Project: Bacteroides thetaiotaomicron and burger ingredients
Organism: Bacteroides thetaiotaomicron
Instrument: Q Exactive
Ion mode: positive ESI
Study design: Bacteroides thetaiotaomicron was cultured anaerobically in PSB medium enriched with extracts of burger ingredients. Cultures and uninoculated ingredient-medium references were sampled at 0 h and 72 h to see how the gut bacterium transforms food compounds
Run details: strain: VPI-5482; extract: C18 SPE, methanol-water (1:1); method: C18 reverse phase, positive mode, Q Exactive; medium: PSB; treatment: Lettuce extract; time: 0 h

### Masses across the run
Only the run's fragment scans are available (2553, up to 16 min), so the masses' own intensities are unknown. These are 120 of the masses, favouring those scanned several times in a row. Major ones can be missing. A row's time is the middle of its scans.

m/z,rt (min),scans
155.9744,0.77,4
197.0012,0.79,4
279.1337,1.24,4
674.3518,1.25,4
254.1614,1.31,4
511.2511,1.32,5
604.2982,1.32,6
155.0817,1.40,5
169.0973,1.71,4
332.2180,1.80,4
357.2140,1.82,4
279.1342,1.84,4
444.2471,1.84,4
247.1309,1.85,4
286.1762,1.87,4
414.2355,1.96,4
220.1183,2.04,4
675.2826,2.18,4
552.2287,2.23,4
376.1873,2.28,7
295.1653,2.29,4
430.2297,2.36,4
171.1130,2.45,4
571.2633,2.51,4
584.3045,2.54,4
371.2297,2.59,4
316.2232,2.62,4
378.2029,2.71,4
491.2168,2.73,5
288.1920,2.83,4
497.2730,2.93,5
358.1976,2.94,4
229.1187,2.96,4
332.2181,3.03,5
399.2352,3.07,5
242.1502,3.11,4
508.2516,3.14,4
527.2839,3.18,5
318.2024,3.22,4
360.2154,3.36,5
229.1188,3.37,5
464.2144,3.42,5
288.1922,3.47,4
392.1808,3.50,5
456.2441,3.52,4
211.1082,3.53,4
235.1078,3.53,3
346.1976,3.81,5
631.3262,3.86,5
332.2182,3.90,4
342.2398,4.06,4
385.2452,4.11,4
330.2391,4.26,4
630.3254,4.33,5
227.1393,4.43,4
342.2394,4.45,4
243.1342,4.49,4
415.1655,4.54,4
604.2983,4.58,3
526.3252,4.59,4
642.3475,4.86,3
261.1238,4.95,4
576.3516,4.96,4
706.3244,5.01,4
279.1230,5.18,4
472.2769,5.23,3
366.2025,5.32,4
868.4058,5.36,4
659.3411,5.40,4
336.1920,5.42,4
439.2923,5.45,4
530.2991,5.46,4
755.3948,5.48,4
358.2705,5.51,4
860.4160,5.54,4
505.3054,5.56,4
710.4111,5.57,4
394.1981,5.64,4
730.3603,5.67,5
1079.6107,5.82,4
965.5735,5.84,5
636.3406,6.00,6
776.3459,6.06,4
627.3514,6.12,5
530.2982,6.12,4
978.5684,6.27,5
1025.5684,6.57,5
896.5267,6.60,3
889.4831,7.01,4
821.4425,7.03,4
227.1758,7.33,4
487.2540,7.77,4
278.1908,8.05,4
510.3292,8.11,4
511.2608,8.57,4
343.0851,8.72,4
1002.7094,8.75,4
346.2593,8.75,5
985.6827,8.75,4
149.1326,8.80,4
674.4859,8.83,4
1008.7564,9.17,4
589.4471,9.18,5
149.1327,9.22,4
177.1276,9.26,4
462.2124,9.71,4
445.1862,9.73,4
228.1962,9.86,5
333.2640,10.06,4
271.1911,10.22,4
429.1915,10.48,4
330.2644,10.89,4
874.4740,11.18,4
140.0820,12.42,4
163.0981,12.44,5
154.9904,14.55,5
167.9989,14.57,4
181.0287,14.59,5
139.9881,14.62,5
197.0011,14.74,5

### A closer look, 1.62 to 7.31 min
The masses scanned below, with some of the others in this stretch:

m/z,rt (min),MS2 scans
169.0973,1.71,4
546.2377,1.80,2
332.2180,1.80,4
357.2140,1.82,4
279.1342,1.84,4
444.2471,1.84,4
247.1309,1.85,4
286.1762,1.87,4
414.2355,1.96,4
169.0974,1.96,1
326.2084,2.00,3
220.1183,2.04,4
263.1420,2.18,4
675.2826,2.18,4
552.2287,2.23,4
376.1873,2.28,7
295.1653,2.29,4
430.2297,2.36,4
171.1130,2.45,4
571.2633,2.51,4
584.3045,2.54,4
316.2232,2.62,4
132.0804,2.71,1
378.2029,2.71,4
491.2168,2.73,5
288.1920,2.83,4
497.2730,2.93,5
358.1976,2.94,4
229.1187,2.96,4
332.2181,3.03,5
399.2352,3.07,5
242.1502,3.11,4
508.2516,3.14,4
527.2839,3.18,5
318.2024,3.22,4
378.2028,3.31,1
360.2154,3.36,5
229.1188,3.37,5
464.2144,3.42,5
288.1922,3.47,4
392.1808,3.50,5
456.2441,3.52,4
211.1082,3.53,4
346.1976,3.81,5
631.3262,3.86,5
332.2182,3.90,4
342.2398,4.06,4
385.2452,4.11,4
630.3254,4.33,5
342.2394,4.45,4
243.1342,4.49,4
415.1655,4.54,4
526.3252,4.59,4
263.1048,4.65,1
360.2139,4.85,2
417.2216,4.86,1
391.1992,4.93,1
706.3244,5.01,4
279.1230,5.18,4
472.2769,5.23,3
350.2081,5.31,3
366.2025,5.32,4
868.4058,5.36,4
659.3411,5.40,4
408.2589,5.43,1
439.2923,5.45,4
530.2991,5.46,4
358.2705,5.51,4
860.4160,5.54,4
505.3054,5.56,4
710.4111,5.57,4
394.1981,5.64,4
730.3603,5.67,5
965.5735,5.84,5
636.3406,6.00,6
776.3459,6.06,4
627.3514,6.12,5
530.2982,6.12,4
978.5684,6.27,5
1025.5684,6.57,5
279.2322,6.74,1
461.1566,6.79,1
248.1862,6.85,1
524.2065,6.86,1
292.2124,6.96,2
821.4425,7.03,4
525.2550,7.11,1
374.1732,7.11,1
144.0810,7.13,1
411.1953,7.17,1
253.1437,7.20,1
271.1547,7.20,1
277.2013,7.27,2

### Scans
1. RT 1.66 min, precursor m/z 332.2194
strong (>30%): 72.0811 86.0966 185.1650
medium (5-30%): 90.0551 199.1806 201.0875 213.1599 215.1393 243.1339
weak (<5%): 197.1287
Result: [M+H]+ of C15H29N3O5; a weak lead is Leu-Val-Thr, CC(C)CC(N)C(=O)NC(C(=O)NC(C(=O)O)C(C)O)C(C)C or something close to it. Class: Polypeptides.
Structure candidates for C15H29N3O5 [M+H]+, most likely first: Leu-Val-Thr, CC(C)CC(N)C(=O)NC(C(=O)NC(C(=O)O)C(C)O)C(C)C: 9%; Val-Leu-Thr, CC(C)CC(NC(=O)C(N)C(C)C)C(=O)NC(C(=O)O)C(C)O: 5%; Ile-Val-Thr, CCC(C)C(N)C(=O)NC(C(=O)NC(C(=O)O)C(C)O)C(C)C: 4%; other: 82%
Peaks: 72.0811 C4H10N+; 86.0966 C5H12N+; 90.0551 C3H8NO2+; 185.1650 C10H21N2O+ (C5H9NO4 lost); 197.1287 C10H17N2O2+ (C5H13NO3 lost); 199.1806 C11H23N2O+ (C4H7NO4 lost); 201.0875 C8H13N2O4+ (C7H17NO lost); 213.1599 C11H21N2O2+ (C4H9NO3 lost); 215.1393 C10H19N2O3+ (C5H11NO2 lost); 243.1339 C11H19N2O4+ (C4H11NO lost)

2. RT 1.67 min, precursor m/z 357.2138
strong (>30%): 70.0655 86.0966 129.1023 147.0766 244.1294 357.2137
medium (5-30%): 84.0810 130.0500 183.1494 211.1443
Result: C16H29N4O5+; most likely C16H28N4O5 as [M+H]+. No structure assigned.
Structure candidates for C16H28N4O5 [M+H]+, most likely first: Leu-Pro-Gln, CC(C)CC(N)C(=O)N1CCCC1C(=O)NC(CCC(N)=O)C(=O)O: 15%; Ile-Pro-Gln, CCC(C)C(N)C(=O)N1CCCC1C(=O)NC(CCC(N)=O)C(=O)O: 12%; other: 73%
Peaks: 70.0655 C4H8N+; 84.0810 C5H10N+; 86.0966 C5H12N+; 129.1023 C6H13N2O+; 130.0500 C5H8NO3+; 147.0766 C5H11N2O3+; 183.1494 C10H19N2O+ (C6H10N2O4 lost); 211.1443 C11H19N2O2+ (C5H10N2O3 lost); 244.1294 C10H18N3O4+ (C6H11NO lost); 357.2137 C16H29N4O5+ (precursor)

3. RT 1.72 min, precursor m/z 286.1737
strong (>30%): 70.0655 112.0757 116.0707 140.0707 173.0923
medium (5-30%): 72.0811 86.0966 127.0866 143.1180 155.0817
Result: Tentative composition C13H24N3O4+.
Peaks: 70.0655 C4H8N+; 72.0811 C4H10N+; 86.0966 C5H12N+; 112.0757 C6H10NO+ (C7H14N2O3 lost); 116.0707 C5H10NO2+ (C8H14N2O2 lost); 127.0866 C6H11N2O+ (C7H13NO3 lost); 140.0707 C7H10NO2+ (C6H14N2O2 lost); 143.1180 C7H15N2O+ (C6H9NO3 lost); 155.0817 C7H11N2O2+ (C6H13NO2 lost); 173.0923 C7H13N2O3+ (C6H11NO lost)

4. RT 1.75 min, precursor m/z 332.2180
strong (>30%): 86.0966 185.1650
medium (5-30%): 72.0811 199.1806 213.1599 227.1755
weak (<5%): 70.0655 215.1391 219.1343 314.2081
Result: C15H30N3O5+; most likely C15H29N3O5 as [M+H]+. No structure assigned.
Structure candidates for C15H29N3O5 [M+H]+, most likely first: Ile-Ile-Ser, CCC(C)C(N)C(=O)NC(C(=O)NC(CO)C(=O)O)C(C)CC: 9%; Ile-Leu-Ser, CCC(C)C(N)C(=O)NC(CC(C)C)C(=O)NC(CO)C(=O)O: 8%; Leu-Ile-Ser, CCC(C)C(NC(=O)C(N)CC(C)C)C(=O)NC(CO)C(=O)O: 7%; Leu-Leu-Ser, CC(C)CC(N)C(=O)NC(CC(C)C)C(=O)NC(CO)C(=O)O: 5%; other: 71%
Peaks: 72.0811 C4H10N+; 86.0966 C5H12N+; 185.1650 C10H21N2O+ (C5H9NO4 lost); 199.1806 C11H23N2O+ (C4H7NO4 lost); 213.1599 C11H21N2O2+ (C4H9NO3 lost); 227.1755 C12H23N2O2+ (C3H7NO3 lost)

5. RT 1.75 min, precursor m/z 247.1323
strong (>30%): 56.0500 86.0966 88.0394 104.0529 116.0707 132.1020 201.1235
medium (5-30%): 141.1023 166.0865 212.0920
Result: Low-mass fragments fit 141.1023 C7H13N2O+, 86.0966 C5H12N+, 56.0500 C3H6N+. Possible markers: 86.0966 (leucine or isoleucine immonium). No confident formula. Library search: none.

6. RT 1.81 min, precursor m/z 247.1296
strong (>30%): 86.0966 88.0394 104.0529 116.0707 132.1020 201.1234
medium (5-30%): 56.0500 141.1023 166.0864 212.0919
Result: [M+H]+ of C10H18N2O5; a weak lead is Asp-Ile, CCC(C)C(NC(=O)C(N)CC(=O)O)C(=O)O or something close to it. Class: Carboxylic acids and derivatives.
Peaks: 56.0500 C3H6N+ (C7H13NO5 lost); 86.0966 C5H12N+ (C5H7NO5 lost); 88.0394 C3H6NO2+ (C7H13NO3 lost); 116.0707 C5H10NO2+ (C5H9NO3 lost); 132.1020 C6H14NO2+ (C4H5NO3 lost); 141.1023 C7H13N2O+ (C3H6O4 lost); 166.0864 C9H12NO2+; 201.1234 C9H17N2O3+ (CH2O2 lost); 212.0919 C10H14NO4+ (H2O + NH3 lost)

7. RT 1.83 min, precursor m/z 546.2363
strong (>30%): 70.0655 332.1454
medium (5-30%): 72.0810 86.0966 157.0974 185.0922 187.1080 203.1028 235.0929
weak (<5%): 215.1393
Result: Low-mass fragments fit 157.0974 C7H13N2O2+, 86.0966 C5H12N+, 72.0810 C4H10N+, 70.0655 C4H8N+. Possible markers: 70.0655 (proline immonium). No confident formula. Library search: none.

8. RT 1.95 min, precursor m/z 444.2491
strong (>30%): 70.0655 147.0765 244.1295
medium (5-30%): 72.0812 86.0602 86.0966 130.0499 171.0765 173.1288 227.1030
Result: Low-mass fragments fit 173.1288 C8H17N2O2+, 171.0765 C7H11N2O3+, 147.0765 C5H11N2O3+, 130.0499 C5H8NO3+, 86.0966 C5H12N+, 86.0602 C4H8NO+, 72.0812 C4H10N+, 70.0655 C4H8N+. Possible markers: 70.0655 (proline immonium). Ranked ion formulas (unconfirmed): C24H34N3O5+ 0.28. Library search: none.

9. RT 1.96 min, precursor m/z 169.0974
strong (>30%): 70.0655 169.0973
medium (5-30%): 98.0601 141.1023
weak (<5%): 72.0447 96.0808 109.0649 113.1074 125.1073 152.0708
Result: [M+H]+ of C8H12N2O2, probably Cyclo(-Ala-Pro), CC1N=C(O)C2CCCN2C1=O. Class: Carboxylic acids and derivatives.
Structure candidates for C8H12N2O2 [M+H]+, most likely first: Cyclo(-Ala-Pro), CC1N=C(O)C2CCCN2C1=O: 71%; other: 29%
Peaks: 70.0655 C4H8N+ pyrrolinium (proline/pyrrolidine immonium); 72.0447 C3H6NO+ (C5H7NO lost); 96.0808 C6H10N+ (C2H3NO2 lost); 98.0601 C5H8NO+ (C3H5NO lost); 141.1023 C7H13N2O+ (CO lost); 169.0973 C8H13N2O2+ (precursor)

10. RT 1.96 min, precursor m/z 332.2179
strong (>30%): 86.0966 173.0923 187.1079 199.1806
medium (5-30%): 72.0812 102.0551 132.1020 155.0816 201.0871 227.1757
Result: [M+H]+ of C15H29N3O5; a weak lead is Leu-Ile-Ser, CCC(C)C(NC(=O)C(N)CC(C)C)C(=O)NC(CO)C(=O)O or something close to it.
Peaks: 72.0812 C4H10N+; 86.0966 C5H12N+; 102.0551 C4H8NO2+; 132.1020 C6H14NO2+; 155.0816 C7H11N2O2+ (C8H19NO3 lost); 173.0923 C7H13N2O3+ (C8H17NO2 lost); 187.1079 C8H15N2O3+ (C7H15NO2 lost); 199.1806 C11H23N2O+ (C4H7NO4 lost); 201.0871 C8H13N2O4+ (C7H17NO lost); 227.1757 C12H23N2O2+ (C3H7NO3 lost)

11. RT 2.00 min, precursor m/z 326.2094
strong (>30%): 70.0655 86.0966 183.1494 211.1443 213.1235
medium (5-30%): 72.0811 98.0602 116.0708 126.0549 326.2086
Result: [M+H]+ of C16H27N3O4; a weak lead is Ile-Pro-Pro, CCC(C)C(N)C(=O)N1CCCC1C(=O)N1CCCC1C(=O)O or something close to it. Class: Polypeptides.
Peaks: 70.0655 C4H8N+; 72.0811 C4H10N+; 86.0966 C5H12N+; 98.0602 C5H8NO+; 116.0708 C5H10NO2+; 126.0549 C6H8NO2+; 183.1494 C10H19N2O+ (C6H9NO3 lost); 211.1443 C11H19N2O2+ (C5H9NO2 lost); 213.1235 C10H17N2O3+ (C6H11NO lost); 326.2086 C16H28N3O4+ (precursor)

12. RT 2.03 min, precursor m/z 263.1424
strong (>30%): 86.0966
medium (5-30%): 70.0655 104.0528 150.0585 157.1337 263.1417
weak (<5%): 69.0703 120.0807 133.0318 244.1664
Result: C11H23N2O3S+; most likely C11H22N2O3S as [M+H]+. No structure assigned. Class: Carboxylic acids and derivatives.
Structure candidates for C11H22N2O3S [M+H]+, most likely first: Leu-met, CSCCC(NC(=O)C(N)CC(C)C)C(=O)O: 17%; H-Ile-Met-OH, CCC(C)C(N)C(=O)NC(CCSC)C(=O)O: 7%; other: 76%
Peaks: 70.0655 C4H8N+ (C7H15NO3S lost); 86.0966 C5H12N+ (C6H11NO3S lost); 104.0528 C4H10NS+ (C7H13NO3 lost); 150.0585 C5H12NO2S+ (C6H11NO lost); 157.1337 C8H17N2O+ (C3H6O2S lost); 263.1417 C11H23N2O3S+ (precursor)

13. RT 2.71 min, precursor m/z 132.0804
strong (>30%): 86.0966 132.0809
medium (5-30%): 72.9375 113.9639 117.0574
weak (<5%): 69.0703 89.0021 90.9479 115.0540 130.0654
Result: Tentative composition C9H10N+.

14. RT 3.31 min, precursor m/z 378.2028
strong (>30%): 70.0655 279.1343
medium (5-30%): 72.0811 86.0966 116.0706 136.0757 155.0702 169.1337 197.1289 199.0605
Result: Tentative composition C19H28N3O5+. The call may need more than this one scan.
Peaks: 70.0655 C4H8N+; 72.0811 C4H10N+; 86.0966 C5H12N+; 116.0706 C5H10NO2+; 136.0757 C8H10NO+; 155.0702 C8H11O3+; 169.1337 C9H17N2O+; 197.1289 C10H17N2O2+ (C9H11NO3 lost); 199.0605 C9H11O5+ (C10H17N3 lost); 279.1343 C14H19N2O4+ (C5H9NO lost)

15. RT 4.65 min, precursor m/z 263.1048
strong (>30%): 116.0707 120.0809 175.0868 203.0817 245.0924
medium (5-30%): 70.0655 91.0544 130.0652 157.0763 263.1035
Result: Low-mass fragments fit 157.0763 C10H9N2+, 130.0652 C9H8N+, 120.0809 C8H10N+, 116.0707 C5H10NO2+, 91.0544 C7H7+, 70.0655 C4H8N+. Possible markers: 130.0652 (indole methylene), 120.0809 (phenylalanine immonium), 91.0544 (benzyl or tropylium). No confident formula. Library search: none.

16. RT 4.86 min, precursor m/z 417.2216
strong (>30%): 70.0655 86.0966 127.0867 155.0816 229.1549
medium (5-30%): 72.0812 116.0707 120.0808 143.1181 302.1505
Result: Low-mass fragments fit 155.0816 C7H11N2O2+, 143.1181 C7H15N2O+, 127.0867 C6H11N2O+, 120.0808 C8H10N+, 116.0707 C5H10NO2+, 86.0966 C5H12N+, 72.0812 C4H10N+, 70.0655 C4H8N+. Possible markers: 120.0808 (phenylalanine immonium), 86.0966 (leucine or isoleucine immonium), 70.0655 (proline immonium). Ranked ion formulas (unconfirmed): C23H33N2O3S+ 0.16. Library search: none.

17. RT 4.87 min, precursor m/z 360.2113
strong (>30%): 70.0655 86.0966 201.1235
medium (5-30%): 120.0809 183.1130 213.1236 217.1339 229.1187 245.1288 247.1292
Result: C16H30N3O6+; most likely C16H29N3O6 as [M+H]+. No structure assigned.
Structure candidates for C16H29N3O6 [M+H]+, most likely first: Ile-Asp-Ile, CCC(C)C(N)C(=O)NC(CC(=O)O)C(=O)NC(C(=O)O)C(C)CC: 13%; Leu-Asp-Ile, CCC(C)C(NC(=O)C(CC(=O)O)NC(=O)C(N)CC(C)C)C(=O)O: 8%; Ile-Asp-Leu, CCC(C)C(N)C(=O)NC(CC(=O)O)C(=O)NC(CC(C)C)C(=O)O: 6%; Leu-Asp-Leu, CC(C)CC(N)C(=O)NC(CC(=O)O)C(=O)NC(CC(C)C)C(=O)O: 6%; other: 67%
Peaks: 70.0655 C4H8N+; 86.0966 C5H12N+; 120.0809 C8H10N+; 183.1130 C9H15N2O2+ (C7H15NO4 lost); 201.1235 C9H17N2O3+ (C7H13NO3 lost); 213.1236 C10H17N2O3+ (C6H13NO3 lost); 217.1339 C13H17N2O+; 229.1187 C10H17N2O4+ (C6H13NO2 lost); 245.1288 C14H17N2O2+; 247.1292 C10H19N2O5+ (C6H11NO lost)

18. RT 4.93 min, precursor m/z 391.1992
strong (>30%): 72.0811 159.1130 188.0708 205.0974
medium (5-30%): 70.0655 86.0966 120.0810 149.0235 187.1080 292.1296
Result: C19H27N4O5+; most likely C19H26N4O5 as [M+H]+. No structure assigned.
Structure candidates for C19H26N4O5 [M+H]+, most likely first: CC(C)C(N)C(=O)NC(CO)C(=O)NC(Cc1c[nH]c2ccccc12)C(=O)O: 21%; CC(C)C(NC(=O)C(N)CO)C(=O)NC(Cc1c[nH]c2ccccc12)C(=O)O: 3%; other: 76%
Peaks: 70.0655 C4H8N+; 72.0811 C4H10N+; 86.0966 C5H12N+; 120.0810 C8H10N+; 149.0235 C8H5O3+; 159.1130 C7H15N2O2+; 187.1080 C8H15N2O3+; 188.0708 C11H10NO2+; 205.0974 C11H13N2O2+ (C8H14N2O3 lost); 292.1296 C14H18N3O4+ (C5H9NO lost)

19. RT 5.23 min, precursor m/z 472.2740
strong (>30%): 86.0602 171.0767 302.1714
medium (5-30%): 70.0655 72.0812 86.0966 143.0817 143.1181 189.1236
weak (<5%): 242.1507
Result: Low-mass fragments fit 171.0767 C7H11N2O3+, 143.1181 C7H15N2O+, 143.0817 C6H11N2O2+, 86.0966 C5H12N+, 86.0602 C4H8NO+, 72.0812 C4H10N+, 70.0655 C4H8N+. Possible markers: 86.0966 (leucine or isoleucine immonium). No confident formula. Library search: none.

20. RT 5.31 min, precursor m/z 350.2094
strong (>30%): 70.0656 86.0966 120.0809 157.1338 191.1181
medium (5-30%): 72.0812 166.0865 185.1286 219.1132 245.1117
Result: C18H28N3O4+; most likely C18H27N3O4 as [M+H]+. No structure assigned.
Structure candidates for C18H27N3O4 [M+H]+, most likely first: Ala-Phe-Leu, CC(C)CC(NC(=O)C(Cc1ccccc1)NC(=O)C(C)N)C(=O)O: 16%; Ala-Phe-Ile, CCC(C)C(NC(=O)C(Cc1ccccc1)NC(=O)C(C)N)C(=O)O: 12%; other: 72%
Peaks: 70.0656 C4H8N+; 72.0812 C4H10N+; 86.0966 C5H12N+; 120.0809 C8H10N+; 157.1338 C8H17N2O+ (C10H11NO3 lost); 166.0865 C9H12NO2+ (C9H16N2O2 lost); 185.1286 C9H17N2O2+ (C9H11NO2 lost); 191.1181 C11H15N2O+ (C7H13NO3 lost); 219.1132 C12H15N2O2+ (C6H13NO2 lost)

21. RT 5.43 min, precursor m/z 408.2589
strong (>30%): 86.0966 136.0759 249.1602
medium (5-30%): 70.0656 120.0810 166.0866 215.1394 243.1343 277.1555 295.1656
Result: Low-mass fragments fit 166.0866 C9H12NO2+, 136.0759 C8H10NO+, 120.0810 C8H10N+, 86.0966 C5H12N+, 70.0656 C4H8N+. Possible markers: 136.0759 (tyrosine immonium), 120.0810 (phenylalanine immonium), 86.0966 (leucine or isoleucine immonium). No confident formula. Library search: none.

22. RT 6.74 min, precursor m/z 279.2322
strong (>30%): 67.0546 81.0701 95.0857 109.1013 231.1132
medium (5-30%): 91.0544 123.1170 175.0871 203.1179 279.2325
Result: Ion formula C18H31O2+; adduct and structure open. Class: Fatty Acyls.
Peaks: 67.0546 C5H7+; 81.0701 C6H9+ (C12H22O2 lost); 91.0544 C7H7+ (C11H24O2 lost); 95.0857 C7H11+ (C11H20O2 lost); 109.1013 C8H13+ (C10H18O2 lost); 123.1170 C9H15+ (C9H16O2 lost); 279.2325 C18H31O2+ (precursor)

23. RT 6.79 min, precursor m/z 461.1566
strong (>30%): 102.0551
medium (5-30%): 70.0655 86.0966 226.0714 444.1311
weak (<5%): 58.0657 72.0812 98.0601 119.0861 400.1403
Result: Ranked ion formulas (unconfirmed): C22H25N2O9+ 0.51; C23H29N2O4S2+ 0.37. Assuming C22H25N2O9+: fragments: 444.1311 C22H22NO9+, 400.1403 C21H22NO7+, 226.0714 C10H12NO5+, 102.0551 C4H8NO2+, 86.0966 C5H12N+, 72.0812 C4H10N+, 70.0655 C4H8N+. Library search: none.

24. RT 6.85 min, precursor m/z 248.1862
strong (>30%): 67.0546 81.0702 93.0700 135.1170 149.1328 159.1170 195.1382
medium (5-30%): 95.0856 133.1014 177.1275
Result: C12H26NO4+; most likely C12H22O4 as [M+NH4]+. No structure assigned.
Peaks: 67.0546 C5H7+; 81.0702 C6H9+; 93.0700 C7H9+; 95.0856 C7H11+; 133.1014 C10H13+; 135.1170 C10H15+; 149.1328 C11H17+; 159.1170 C12H15+; 177.1275 C12H17O+; 195.1382 C12H19O2+ (2 H2O + NH3 lost)

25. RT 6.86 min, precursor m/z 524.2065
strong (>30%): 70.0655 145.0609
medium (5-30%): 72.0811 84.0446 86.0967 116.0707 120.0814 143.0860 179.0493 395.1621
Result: Low-mass fragments fit 145.0609 C5H9N2O3+, 143.0860 C11H11+, 120.0814 C8H10N+, 116.0707 C5H10NO2+, 86.0967 C5H12N+, 84.0446 C4H6NO+, 72.0811 C4H10N+, 70.0655 C4H8N+. Possible markers: 86.0967 (leucine or isoleucine immonium), 70.0655 (proline immonium). Ranked ion formulas (unconfirmed): C24H34N3O8S+ 0.37. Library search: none.

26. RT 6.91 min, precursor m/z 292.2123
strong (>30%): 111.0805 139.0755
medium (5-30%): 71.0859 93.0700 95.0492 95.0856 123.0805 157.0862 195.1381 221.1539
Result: C14H30NO5+; most likely C14H26O5 as [M+NH4]+. No structure assigned.
Structure candidates for C14H26O5 [M+NH4]+, most likely first: CCCCCC(O)C1CC(O)C(CCCC(=O)O)O1: 15%; other: 85%
Peaks: 71.0859 C5H11+; 93.0700 C7H9+; 95.0492 C6H7O+; 95.0856 C7H11+; 111.0805 C7H11O+; 123.0805 C8H11O+; 139.0755 C8H11O2+; 157.0862 C8H13O3+; 195.1381 C12H19O2+; 221.1539 C14H21O2+

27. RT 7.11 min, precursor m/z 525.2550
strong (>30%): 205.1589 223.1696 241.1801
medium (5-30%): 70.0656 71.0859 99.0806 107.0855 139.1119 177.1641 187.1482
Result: Level 4: C23H40O13 | [M+H]+.
Peaks: 71.0859 C5H11+; 99.0806 C6H11O+; 107.0855 C8H11+; 139.1119 C9H15O+; 177.1641 C13H21+; 187.1482 C14H19+; 205.1589 C14H21O+; 223.1696 C14H23O2+; 241.1801 C14H25O3+

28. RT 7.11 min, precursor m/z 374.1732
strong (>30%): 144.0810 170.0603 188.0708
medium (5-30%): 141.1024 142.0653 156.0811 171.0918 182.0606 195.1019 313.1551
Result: C19H24N3O5+; most likely C19H23N3O5 as [M+H]+. No structure assigned.
Peaks: 141.1024 C7H13N2O+; 142.0653 C10H8N+; 144.0810 C10H10N+; 156.0811 C11H10N+; 170.0603 C11H8NO+; 171.0918 C11H11N2+; 182.0606 C12H8NO+ (C7H16N2O4 lost); 188.0708 C11H10NO2+ (C8H14N2O3 lost); 195.1019 C11H15O3+ (C8H9N3O2 lost); 313.1551 C18H21N2O3+ (CH3NO2 lost)

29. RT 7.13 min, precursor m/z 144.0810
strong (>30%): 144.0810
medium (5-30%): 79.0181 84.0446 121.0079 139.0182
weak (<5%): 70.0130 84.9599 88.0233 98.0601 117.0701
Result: Tentative composition C10H10N+.

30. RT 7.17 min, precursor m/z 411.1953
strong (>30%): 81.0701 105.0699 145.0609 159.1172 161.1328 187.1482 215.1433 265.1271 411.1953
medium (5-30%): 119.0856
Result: C20H31N2O5S+; most likely C20H30N2O5S as [M+H]+. No structure assigned.
Structure candidates for C20H30N2O5S [M+H]+, most likely first: CC1=CC2OC(=O)C(CSCC(N)C(=O)NCC(=O)O)C2CCC(C)=CCC1 (in silico): 11%; other: 89%
Peaks: 81.0701 C6H9+; 105.0699 C8H9+; 119.0856 C9H11+; 145.0609 C5H9N2O3+; 159.1172 C12H15+; 161.1328 C12H17+; 187.1482 C14H19+; 215.1433 C15H19O+ (C5H12N2O4S lost); 411.1953 C20H31N2O5S+ (precursor)

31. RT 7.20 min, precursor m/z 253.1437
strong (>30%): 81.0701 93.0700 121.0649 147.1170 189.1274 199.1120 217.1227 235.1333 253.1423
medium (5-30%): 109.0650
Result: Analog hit: Burrodin | C=C1C(=O)OC2CC(C)C3C(O)CC(=O)C3(C)CC12 | [M+H]+ | delta -12.0000 | -C. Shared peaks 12, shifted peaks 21. That gives C14H20O4 ([M+H]+). The scaffold is a hypothesis.
Peaks: 81.0701 C6H9+ (C8H12O4 lost); 93.0700 C7H9+ (C7H12O4 lost); 109.0650 C7H9O+ (C7H12O3 lost); 121.0649 C8H9O+ (C6H12O3 lost); 147.1170 C11H15+ (C3H6O4 lost); 189.1274 C13H17O+ (CH2O2 + H2O lost); 199.1120 C14H15O+ (3 H2O lost); 217.1227 C14H17O2+ (2 H2O lost); 235.1333 C14H19O3+ (H2O lost); 253.1423 C14H21O4+ (precursor)

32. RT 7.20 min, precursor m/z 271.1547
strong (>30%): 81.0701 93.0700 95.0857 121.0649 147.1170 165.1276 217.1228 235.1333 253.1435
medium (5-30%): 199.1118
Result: Ion formula C14H23O5+; adduct and structure open.
Peaks: 81.0701 C6H9+ (C8H14O5 lost); 93.0700 C7H9+ (C7H14O5 lost); 95.0857 C7H11+ (C7H12O5 lost); 121.0649 C8H9O+ (C6H14O4 lost); 147.1170 C11H15+ (C3H8O5 lost); 165.1276 C11H17O+ (C3H6O4 lost); 199.1118 C14H15O+; 217.1228 C14H17O2+ (3 H2O lost); 235.1333 C14H19O3+ (2 H2O lost); 253.1435 C14H21O4+ (H2O lost)

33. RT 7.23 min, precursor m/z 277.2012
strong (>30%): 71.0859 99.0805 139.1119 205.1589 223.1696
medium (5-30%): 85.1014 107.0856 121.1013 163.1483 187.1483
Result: C14H29O5+; most likely C14H28O5 as [M+H]+. No structure assigned.
Peaks: 71.0859 C5H11+; 85.1014 C6H13+ (C8H16O5 lost); 99.0805 C6H11O+ (C8H18O4 lost); 107.0856 C8H11+; 121.1013 C9H13+; 139.1119 C9H15O+; 163.1483 C12H19+; 187.1483 C14H19+; 205.1589 C14H21O+; 223.1696 C14H23O2+ (3 H2O lost)

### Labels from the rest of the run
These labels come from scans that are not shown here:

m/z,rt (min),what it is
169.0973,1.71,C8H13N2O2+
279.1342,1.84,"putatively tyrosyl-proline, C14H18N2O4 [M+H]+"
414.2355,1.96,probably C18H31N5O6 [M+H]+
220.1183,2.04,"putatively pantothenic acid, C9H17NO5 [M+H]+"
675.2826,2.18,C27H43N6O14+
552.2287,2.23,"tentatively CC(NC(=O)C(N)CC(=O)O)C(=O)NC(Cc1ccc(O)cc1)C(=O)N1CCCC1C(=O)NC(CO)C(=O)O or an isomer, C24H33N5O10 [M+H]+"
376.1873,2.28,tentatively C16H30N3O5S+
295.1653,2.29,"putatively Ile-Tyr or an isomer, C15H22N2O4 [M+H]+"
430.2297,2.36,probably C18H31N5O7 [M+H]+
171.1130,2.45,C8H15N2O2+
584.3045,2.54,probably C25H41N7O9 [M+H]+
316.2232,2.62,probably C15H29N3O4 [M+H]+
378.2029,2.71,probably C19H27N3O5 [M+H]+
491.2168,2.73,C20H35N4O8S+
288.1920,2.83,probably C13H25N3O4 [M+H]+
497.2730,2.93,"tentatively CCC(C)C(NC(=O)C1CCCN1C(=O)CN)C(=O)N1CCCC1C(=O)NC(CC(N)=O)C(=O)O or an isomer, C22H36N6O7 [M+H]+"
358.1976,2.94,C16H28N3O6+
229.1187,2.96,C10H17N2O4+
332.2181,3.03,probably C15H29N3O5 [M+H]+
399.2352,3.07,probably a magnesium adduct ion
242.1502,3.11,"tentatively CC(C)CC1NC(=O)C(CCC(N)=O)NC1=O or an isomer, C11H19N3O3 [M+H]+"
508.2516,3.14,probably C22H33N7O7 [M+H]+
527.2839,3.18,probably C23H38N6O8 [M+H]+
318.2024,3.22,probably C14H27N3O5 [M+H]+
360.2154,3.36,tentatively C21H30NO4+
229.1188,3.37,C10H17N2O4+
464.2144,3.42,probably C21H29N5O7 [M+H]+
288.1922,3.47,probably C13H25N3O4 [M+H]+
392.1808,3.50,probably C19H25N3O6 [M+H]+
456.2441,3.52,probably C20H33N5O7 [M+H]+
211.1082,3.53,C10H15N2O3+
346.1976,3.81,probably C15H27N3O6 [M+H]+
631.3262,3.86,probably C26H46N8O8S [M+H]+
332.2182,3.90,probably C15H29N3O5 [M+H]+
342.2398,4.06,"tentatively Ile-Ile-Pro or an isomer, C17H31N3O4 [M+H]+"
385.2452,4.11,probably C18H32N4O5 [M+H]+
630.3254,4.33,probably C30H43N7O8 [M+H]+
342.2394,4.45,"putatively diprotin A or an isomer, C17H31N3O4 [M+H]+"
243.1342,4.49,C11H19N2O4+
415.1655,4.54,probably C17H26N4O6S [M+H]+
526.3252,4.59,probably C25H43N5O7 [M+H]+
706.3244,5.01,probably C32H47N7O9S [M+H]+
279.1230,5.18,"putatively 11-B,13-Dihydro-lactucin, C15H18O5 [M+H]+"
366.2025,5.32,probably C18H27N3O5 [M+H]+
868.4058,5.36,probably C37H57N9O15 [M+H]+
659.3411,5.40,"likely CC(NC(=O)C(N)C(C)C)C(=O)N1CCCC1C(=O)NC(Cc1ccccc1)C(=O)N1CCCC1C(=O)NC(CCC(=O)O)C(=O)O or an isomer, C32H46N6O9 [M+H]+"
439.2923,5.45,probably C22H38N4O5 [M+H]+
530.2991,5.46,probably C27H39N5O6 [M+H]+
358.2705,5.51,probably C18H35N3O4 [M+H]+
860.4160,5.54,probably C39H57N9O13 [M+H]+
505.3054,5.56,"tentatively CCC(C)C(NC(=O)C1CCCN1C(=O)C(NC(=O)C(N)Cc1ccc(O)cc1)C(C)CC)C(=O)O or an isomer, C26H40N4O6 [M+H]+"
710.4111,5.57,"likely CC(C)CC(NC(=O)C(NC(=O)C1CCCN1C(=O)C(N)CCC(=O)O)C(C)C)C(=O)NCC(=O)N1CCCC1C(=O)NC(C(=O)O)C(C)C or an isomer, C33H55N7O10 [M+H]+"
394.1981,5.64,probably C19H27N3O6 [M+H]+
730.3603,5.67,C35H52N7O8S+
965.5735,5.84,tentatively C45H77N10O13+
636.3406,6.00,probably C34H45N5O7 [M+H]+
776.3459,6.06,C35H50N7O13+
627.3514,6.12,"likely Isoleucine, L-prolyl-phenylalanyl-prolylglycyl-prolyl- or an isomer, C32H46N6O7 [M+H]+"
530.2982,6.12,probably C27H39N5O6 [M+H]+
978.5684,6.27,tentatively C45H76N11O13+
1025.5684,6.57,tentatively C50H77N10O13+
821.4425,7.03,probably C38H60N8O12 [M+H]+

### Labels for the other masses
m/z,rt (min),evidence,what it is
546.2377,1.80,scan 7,not assigned
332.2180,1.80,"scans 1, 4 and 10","tentatively Leu-Val-Thr or an isomer, C15H29N3O5 [M+H]+"
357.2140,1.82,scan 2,probably C16H28N4O5 [M+H]+
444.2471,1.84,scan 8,not assigned
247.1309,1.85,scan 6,"tentatively Asp-Ile or an isomer, C10H18N2O5 [M+H]+"
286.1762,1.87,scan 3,tentatively C13H24N3O4+
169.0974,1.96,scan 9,"likely Cyclo(-Ala-Pro), C8H12N2O2 [M+H]+"
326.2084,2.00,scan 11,"tentatively Ile-Pro-Pro or an isomer, C16H27N3O4 [M+H]+"
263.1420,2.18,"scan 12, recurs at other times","probably C11H22N2O3S [M+H]+ (perhaps background, or a peak's tail)"
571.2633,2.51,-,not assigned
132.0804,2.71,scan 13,tentatively C9H10N+
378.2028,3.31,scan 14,tentatively C19H28N3O5+
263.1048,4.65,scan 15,not assigned
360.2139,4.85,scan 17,probably C16H29N3O6 [M+H]+
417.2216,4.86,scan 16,not assigned
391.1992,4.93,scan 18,probably C19H26N4O5 [M+H]+
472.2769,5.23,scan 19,not assigned
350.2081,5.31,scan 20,probably C18H27N3O4 [M+H]+
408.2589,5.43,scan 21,not assigned
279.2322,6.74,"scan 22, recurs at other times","C18H31O2+ (perhaps background, or a peak's tail)"
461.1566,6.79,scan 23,not assigned
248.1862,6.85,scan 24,probably C12H22O4 [M+NH4]+
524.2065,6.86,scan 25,not assigned
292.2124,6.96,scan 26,probably C14H26O5 [M+NH4]+
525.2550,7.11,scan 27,probably C23H40O13 [M+H]+
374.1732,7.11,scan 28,probably C19H23N3O5 [M+H]+
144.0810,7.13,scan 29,tentatively C10H10N+
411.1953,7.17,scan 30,probably C20H30N2O5S [M+H]+
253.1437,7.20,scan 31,probably C14H20O4 [M+H]+
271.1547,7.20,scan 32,C14H23O5+
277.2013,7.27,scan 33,probably C14H28O5 [M+H]+